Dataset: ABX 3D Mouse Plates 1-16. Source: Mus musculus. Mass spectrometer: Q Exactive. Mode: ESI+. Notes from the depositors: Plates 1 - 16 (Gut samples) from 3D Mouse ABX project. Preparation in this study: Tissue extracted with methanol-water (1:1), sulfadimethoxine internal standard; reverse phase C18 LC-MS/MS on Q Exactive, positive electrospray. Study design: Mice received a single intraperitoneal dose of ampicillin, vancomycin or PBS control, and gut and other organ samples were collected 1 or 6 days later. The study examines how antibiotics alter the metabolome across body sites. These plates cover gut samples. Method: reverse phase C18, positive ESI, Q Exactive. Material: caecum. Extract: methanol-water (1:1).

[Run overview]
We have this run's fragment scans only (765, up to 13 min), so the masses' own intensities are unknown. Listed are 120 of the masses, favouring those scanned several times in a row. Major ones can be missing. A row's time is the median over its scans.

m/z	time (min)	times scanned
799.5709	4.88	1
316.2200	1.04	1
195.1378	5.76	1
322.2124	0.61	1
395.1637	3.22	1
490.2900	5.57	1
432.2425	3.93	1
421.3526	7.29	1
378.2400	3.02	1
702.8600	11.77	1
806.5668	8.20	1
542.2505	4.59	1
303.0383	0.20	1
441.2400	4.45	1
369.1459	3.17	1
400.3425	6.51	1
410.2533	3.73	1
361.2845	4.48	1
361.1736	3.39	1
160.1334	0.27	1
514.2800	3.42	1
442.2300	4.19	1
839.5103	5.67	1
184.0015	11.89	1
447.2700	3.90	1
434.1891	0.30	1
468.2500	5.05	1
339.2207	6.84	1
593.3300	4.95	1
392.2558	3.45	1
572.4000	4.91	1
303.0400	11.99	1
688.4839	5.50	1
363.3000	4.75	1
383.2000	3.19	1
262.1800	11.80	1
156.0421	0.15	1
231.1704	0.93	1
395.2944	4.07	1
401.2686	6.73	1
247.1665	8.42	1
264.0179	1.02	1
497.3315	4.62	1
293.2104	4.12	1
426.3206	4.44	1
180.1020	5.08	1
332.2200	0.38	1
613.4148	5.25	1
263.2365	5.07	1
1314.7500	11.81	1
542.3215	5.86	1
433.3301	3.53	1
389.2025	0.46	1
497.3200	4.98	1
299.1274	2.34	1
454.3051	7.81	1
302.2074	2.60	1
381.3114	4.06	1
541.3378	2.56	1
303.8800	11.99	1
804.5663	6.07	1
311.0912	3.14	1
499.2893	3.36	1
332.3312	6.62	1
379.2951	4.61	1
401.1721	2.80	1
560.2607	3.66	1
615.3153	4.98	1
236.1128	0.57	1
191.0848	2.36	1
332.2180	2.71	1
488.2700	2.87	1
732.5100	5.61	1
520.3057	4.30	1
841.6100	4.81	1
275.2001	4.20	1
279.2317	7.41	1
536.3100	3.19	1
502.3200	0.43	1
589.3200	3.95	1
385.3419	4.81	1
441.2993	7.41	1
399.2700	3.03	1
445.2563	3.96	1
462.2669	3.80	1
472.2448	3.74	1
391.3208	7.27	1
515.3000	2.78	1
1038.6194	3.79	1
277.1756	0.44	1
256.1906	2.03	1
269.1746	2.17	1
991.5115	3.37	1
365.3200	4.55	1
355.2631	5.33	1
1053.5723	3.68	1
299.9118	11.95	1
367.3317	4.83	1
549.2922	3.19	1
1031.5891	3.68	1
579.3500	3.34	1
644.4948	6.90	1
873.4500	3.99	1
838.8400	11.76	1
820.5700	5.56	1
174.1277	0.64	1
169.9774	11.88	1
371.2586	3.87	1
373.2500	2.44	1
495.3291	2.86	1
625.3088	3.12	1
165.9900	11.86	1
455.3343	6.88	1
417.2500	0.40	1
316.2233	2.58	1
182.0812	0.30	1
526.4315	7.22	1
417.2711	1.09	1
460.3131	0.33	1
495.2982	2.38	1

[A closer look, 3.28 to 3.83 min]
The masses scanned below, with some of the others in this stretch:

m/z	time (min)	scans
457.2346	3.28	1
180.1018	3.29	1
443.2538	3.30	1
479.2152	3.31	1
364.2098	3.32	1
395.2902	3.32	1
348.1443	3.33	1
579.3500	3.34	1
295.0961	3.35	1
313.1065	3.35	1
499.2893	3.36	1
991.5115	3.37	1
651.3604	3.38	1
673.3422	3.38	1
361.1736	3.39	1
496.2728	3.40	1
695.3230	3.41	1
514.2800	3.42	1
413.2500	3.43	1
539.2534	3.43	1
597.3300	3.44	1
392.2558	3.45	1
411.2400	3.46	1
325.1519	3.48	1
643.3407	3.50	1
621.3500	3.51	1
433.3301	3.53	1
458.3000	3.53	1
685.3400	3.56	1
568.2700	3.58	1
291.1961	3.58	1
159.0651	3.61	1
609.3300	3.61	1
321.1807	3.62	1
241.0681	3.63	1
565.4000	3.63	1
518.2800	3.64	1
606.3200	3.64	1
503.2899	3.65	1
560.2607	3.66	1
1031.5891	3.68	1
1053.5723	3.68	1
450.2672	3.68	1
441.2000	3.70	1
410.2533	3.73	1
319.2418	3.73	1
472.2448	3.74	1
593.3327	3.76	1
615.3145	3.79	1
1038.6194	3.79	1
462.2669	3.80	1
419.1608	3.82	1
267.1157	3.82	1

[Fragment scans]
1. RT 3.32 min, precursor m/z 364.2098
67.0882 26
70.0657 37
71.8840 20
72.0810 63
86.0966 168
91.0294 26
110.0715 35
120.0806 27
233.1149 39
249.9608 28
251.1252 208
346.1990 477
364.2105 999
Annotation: Ion C18H31NNaO5+, likely [M+Na]+ of C18H31NO5; structure open. Confidence 0.97. Likely class: Carboxylic acids and derivatives.

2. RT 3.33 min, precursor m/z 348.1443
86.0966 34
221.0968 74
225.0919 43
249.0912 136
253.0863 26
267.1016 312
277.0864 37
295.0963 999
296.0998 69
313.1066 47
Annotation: The ion is C18H22NO6+. Confidence 0.99.

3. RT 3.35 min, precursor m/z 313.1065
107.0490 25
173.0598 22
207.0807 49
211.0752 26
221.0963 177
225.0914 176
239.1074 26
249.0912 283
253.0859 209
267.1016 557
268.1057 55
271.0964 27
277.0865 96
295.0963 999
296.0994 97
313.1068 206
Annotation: Assigned product ions: 295.0963 C18H15O4+, 267.1016 C17H15O3+. Ion C18H17O5+, likely [M+H]+ of C18H16O5; structure open. Confidence 0.90.

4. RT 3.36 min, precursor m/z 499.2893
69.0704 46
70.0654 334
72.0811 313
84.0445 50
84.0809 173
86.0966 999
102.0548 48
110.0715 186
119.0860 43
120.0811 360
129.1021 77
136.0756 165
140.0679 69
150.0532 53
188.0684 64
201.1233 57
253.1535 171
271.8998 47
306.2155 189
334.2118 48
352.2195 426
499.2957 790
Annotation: By mass alone: 120.0811 C8H10N+, 86.0966 C5H12N+, 84.0809 C5H10N+, 72.0811 C4H10N+, 70.0654 C4H8N+. Often a marker: 120.0811 (phenylalanine immonium), 86.0966 (leucine or isoleucine immonium), 84.0809 (lysine or pipecolate immonium); isomers are possible.

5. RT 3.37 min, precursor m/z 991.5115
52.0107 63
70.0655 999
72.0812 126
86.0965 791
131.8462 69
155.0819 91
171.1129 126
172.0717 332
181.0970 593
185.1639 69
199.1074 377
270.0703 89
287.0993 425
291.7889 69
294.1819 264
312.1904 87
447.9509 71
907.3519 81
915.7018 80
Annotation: By mass alone: 172.0717 C6H10N3O3+, 171.1129 C8H15N2O2+, 86.0965 C5H12N+, 72.0812 C4H10N+, 70.0655 C4H8N+. Often a marker: 86.0965 (leucine or isoleucine immonium), 70.0655 (proline immonium); isomers are possible.

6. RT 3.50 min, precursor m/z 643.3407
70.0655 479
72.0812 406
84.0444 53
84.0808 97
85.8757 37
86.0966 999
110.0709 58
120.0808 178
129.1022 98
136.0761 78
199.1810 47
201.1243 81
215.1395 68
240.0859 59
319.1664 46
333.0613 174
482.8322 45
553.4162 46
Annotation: Best ion formula, uncertain: C32H47N6O8+. This ion alone may not settle the call. Confidence 0.64.

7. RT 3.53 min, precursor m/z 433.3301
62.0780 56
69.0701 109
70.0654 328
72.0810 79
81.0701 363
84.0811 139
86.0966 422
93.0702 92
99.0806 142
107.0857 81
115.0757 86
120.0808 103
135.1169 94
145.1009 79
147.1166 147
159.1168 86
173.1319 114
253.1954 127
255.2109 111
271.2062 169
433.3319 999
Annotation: By mass alone: 147.1166 C11H15+, 99.0806 C6H11O+, 86.0966 C5H12N+, 81.0701 C6H9+, 70.0654 C4H8N+. Often a marker: 86.0966 (leucine or isoleucine immonium), 70.0654 (proline immonium); isomers are possible.

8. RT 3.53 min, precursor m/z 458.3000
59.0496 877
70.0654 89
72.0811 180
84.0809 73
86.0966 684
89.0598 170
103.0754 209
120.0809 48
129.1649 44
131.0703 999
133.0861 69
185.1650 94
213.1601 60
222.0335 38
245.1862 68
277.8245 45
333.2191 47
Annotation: By mass alone: 131.0703 C6H11O3+, 103.0754 C5H11O2+, 86.0966 C5H12N+, 72.0811 C4H10N+, 59.0496 C3H7O+. Often a marker: 86.0966 (leucine or isoleucine immonium); isomers are possible. Tentative formulas, best first: C26H40N3O4+ 0.19.

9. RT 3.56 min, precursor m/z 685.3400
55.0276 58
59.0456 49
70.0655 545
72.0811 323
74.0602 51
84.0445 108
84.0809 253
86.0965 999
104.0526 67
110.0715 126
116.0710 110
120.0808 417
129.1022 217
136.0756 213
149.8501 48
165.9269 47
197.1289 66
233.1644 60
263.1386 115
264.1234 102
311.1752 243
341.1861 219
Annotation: By mass alone: 120.0808 C8H10N+, 86.0965 C5H12N+, 84.0809 C5H10N+, 72.0811 C4H10N+, 70.0655 C4H8N+. Often a marker: 120.0808 (phenylalanine immonium), 86.0965 (leucine or isoleucine immonium), 84.0809 (lysine or pipecolate immonium); isomers are possible.

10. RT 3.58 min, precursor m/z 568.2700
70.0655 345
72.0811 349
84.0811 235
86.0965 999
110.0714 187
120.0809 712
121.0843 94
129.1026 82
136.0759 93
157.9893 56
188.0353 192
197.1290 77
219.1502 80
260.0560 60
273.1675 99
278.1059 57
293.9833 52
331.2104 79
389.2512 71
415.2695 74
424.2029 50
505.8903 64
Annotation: By mass alone: 120.0809 C8H10N+, 86.0965 C5H12N+, 84.0811 C5H10N+, 72.0811 C4H10N+, 70.0655 C4H8N+. Often a marker: 120.0809 (phenylalanine immonium), 86.0965 (leucine or isoleucine immonium), 84.0811 (lysine or pipecolate immonium); isomers are possible.

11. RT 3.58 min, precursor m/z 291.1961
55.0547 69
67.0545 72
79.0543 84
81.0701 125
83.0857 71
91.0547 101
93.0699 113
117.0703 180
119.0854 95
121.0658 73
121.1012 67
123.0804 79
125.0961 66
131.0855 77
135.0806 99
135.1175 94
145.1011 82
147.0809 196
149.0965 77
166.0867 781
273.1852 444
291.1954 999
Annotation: Neutral losses: H2O to 273.1852. Peaks explained: 273.1852 C18H25O2+, 147.0809 C10H11O+, 117.0703 C9H9+, 93.0699 C7H9+, 91.0547 C7H7+, 81.0701 C6H9+. The ion is C18H27O3+. Confidence 0.99.

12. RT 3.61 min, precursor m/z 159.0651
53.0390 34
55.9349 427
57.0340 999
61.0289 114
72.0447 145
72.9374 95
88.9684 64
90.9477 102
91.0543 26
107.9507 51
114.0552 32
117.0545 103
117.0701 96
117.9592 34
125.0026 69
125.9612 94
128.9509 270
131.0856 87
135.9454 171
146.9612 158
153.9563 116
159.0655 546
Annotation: Neutral losses: C2H2O to 117.0545. Fragments: 117.0545 C5H9O3+, 61.0289 C2H5O2+, 57.0340 C3H5O+. Best ion formula, uncertain: C7H11O4+. Possibly formed in the source.

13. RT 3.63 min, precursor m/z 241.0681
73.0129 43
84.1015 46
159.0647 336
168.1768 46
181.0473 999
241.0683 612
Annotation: Neutral losses: C2H4O2 to 181.0473. Fragment formulas: 181.0473 C7H10NaO4+, 159.0647 C7H11O4+. [M+Na]+ of C9H14O6; best candidate, uncertain: triacetin, CC(=O)OCC(COC(C)=O)OC(C)=O. Confidence 0.58.
Chance of each structure for C9H14O6 [M+Na]+:
  triacetin, CC(=O)OCC(COC(C)=O)OC(C)=O, p=0.58
  dimethyl 3-acetyloxypentanedioate, COC(=O)CC(CC(=O)OC)OC(C)=O, p=0.08
  something else, p=0.34

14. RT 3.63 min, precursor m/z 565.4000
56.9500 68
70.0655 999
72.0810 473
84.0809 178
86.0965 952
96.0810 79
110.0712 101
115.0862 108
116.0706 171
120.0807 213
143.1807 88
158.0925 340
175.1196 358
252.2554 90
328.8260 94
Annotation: By mass alone: 158.0925 C6H12N3O2+, 120.0807 C8H10N+, 86.0965 C5H12N+, 72.0810 C4H10N+, 70.0655 C4H8N+. Often a marker: 120.0807 (phenylalanine immonium), 86.0965 (leucine or isoleucine immonium), 70.0655 (proline immonium); isomers are possible.

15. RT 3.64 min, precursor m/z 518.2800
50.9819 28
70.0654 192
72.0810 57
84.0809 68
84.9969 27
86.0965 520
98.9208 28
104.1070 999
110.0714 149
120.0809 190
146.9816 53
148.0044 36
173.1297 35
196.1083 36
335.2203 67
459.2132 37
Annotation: By mass alone: 120.0809 C8H10N+, 110.0714 C5H8N3+, 104.1070 C5H14NO+, 86.0965 C5H12N+, 70.0654 C4H8N+. Often a marker: 120.0809 (phenylalanine immonium), 104.1070 (choline), 86.0965 (leucine or isoleucine immonium); isomers are possible.

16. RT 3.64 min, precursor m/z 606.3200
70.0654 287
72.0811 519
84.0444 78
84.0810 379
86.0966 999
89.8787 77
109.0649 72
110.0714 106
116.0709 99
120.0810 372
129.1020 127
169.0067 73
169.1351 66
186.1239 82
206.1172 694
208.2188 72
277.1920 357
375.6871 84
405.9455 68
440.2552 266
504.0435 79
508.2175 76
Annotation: By mass alone: 120.0810 C8H10N+, 86.0966 C5H12N+, 84.0810 C5H10N+, 72.0811 C4H10N+, 70.0654 C4H8N+. Often a marker: 120.0810 (phenylalanine immonium), 86.0966 (leucine or isoleucine immonium), 84.0810 (lysine or pipecolate immonium); isomers are possible.

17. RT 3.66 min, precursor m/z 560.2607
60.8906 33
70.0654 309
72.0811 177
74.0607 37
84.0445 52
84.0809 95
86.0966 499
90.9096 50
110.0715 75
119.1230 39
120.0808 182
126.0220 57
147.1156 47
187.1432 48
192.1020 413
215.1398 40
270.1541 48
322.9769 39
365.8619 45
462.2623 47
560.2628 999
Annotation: By mass alone: 120.0808 C8H10N+, 86.0966 C5H12N+, 84.0809 C5H10N+, 72.0811 C4H10N+, 70.0654 C4H8N+. Often a marker: 120.0808 (phenylalanine immonium), 86.0966 (leucine or isoleucine immonium), 84.0809 (lysine or pipecolate immonium); isomers are possible.

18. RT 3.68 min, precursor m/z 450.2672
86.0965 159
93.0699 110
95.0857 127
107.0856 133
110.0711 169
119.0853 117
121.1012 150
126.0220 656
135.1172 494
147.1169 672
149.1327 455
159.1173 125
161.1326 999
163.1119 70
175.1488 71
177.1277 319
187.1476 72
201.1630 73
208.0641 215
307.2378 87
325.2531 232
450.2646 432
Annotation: Fragment formulas: 161.1326 C12H17+, 147.1169 C11H15+, 135.1172 C10H15+, 126.0220 C2H8NO3S+. Tentatively CC(CC(=O)NCCS(=O)(=O)O)C1CCC2C3C(O)CC4CC(O)CCC4(C)C3CCC12C or a related isomer (C25H43NO6S, [M+H-2H2O]+). Confidence 0.67. Likely class: Steroids and steroid derivatives.

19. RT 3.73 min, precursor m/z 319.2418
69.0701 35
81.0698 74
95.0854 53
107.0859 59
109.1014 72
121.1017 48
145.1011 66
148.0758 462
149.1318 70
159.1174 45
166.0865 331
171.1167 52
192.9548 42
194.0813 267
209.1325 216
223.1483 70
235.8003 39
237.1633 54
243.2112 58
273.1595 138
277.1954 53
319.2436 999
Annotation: Neutral losses: C3H6 to 277.1954. Best ion formula, uncertain: C24H31+. This scan alone may not settle the call.

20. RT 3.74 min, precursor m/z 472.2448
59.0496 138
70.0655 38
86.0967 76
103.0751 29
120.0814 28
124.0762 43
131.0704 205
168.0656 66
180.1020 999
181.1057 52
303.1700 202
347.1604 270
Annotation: Best ion formula, uncertain: C25H34N3O6+. This ion alone may not settle the call. Confidence 0.76.

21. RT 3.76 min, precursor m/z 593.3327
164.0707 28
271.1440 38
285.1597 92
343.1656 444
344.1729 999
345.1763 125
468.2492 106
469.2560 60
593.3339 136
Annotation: Assigned product ions: 468.2492 C26H34N3O5+, 343.1656 C19H23N2O4+, 285.1597 C17H21N2O2+. Ion C33H45N4O6+, likely [M+H]+ of C33H44N4O6; structure open. Confidence 0.74. Likely class: Tetrapyrroles and derivatives.
Chance of each structure for C33H44N4O6 [M+H]+:
  CCC1=C(C)C(Cc2[nH]c(C=C3N=C(CC4NC(=O)C(C)C4CC)C(C)=C3CCC(=O)O)c(CCC(=O)O)c2C)NC1=O (in silico), p=0.16
  something else, p=0.84

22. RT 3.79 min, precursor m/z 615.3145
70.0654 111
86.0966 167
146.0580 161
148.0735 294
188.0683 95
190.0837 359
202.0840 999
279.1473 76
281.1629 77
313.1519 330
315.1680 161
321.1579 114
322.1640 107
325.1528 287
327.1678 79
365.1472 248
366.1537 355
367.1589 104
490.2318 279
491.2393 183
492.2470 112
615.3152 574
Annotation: Elutes with scan 21, and together they fit one molecule, C33H44N4O6, as [M+H]+ there and [M+Na]+ here. Assigned product ions: 202.0840 C10H13NNaO2+, 190.0837 C9H13NNaO2+, 148.0735 C7H11NNaO+. [M+Na]+ of C33H44N4O6; best candidate, uncertain: Urobilinogen, CCC1=C(C)C(Cc2[nH]c(Cc3[nH]c(CC4NC(=O)C(C)=C4CC)c(C)c3CCC(=O)O)c(CCC(=O)O)c2C)NC1=O. Confidence 0.64. Likely class: Tetrapyrroles and derivatives.
Chance of each structure for C33H44N4O6 [M+Na]+:
  Urobilinogen, CCC1=C(C)C(Cc2[nH]c(Cc3[nH]c(CC4NC(=O)C(C)=C4CC)c(C)c3CCC(=O)O)c(CCC(=O)O)c2C)NC1=O, p=0.64
  CCC1=C(C)C(Cc2[nH]c(Cc3[nH]c(CC4NC(=O)C(CC)=C4C)c(C)c3CCC(=O)O)c(CCC(=O)O)c2C)NC1=O, p=0.04
  something else, p=0.32

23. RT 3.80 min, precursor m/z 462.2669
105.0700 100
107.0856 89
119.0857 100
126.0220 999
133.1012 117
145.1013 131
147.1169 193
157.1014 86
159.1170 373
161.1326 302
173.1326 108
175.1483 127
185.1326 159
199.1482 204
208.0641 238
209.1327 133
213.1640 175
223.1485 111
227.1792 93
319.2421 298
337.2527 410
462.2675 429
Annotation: Fragments: 337.2527 C24H33O+, 159.1170 C12H15+, 126.0220 C2H8NO3S+. Best ion formula, uncertain: C26H40NO4S+. Confidence 0.64.

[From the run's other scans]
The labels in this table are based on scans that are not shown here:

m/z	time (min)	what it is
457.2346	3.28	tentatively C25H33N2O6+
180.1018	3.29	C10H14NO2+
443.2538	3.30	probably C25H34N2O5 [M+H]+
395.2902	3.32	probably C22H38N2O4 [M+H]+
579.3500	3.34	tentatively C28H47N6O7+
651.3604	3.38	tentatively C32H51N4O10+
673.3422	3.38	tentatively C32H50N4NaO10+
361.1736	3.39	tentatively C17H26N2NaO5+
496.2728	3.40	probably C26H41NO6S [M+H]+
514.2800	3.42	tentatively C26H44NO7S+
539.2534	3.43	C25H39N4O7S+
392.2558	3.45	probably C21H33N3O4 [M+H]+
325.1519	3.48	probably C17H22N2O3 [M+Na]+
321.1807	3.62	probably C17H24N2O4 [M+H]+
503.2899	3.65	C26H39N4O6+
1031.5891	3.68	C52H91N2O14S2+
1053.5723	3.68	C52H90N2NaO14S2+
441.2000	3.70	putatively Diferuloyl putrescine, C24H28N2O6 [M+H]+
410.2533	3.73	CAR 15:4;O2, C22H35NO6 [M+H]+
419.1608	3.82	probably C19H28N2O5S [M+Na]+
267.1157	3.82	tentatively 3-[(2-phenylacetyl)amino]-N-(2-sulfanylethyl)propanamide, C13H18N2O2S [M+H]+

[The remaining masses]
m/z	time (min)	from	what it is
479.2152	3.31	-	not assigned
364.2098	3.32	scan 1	probably C18H31NO5 [M+Na]+
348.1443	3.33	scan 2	C18H22NO6+
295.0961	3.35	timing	probably [M+H-H2O]+ of the molecule that gives 313.1065 (C18H16O5)
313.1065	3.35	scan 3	probably C18H16O5 [M+H]+
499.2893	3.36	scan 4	not assigned
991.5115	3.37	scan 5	not assigned
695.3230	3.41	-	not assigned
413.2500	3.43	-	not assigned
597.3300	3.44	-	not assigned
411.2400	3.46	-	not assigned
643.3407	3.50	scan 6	tentatively C32H47N6O8+
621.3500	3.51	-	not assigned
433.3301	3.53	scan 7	not assigned
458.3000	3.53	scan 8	not assigned
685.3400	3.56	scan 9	not assigned
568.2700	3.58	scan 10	not assigned
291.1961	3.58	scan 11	C18H27O3+
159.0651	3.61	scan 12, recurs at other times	tentatively C7H11O4+ (perhaps background, or a peak's tail)
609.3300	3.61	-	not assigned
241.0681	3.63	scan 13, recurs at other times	tentatively triacetin, C9H14O6 [M+Na]+ (perhaps background, or a peak's tail)
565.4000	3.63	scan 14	not assigned
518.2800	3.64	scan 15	not assigned
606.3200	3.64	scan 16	not assigned
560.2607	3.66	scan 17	not assigned
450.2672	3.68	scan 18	tentatively CC(CC(=O)NCCS(=O)(=O)O)C1CCC2C3C(O)CC4CC(O)CCC4(C)C3CCC12C or an isomer, C25H43NO6S [M+H-2H2O]+
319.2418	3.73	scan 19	tentatively C24H31+
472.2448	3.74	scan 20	tentatively C25H34N3O6+
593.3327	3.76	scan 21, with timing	probably [M+H]+ of the molecule that gives 615.3145 (tentatively Urobilinogen)
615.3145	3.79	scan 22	tentatively Urobilinogen, C33H44N4O6 [M+Na]+
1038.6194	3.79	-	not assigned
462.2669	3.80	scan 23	tentatively C26H40NO4S+

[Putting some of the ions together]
- At 3.35 min, 2 masses probably come from one molecule, C18H16O5: 313.1065 [M+H]+ and 295.0961 [M+H-H2O]+.
- At 3.79 min, 2 masses probably come from one molecule, tentatively Urobilinogen (C33H44N4O6): 615.3145 [M+Na]+ and 593.3327 [M+H]+.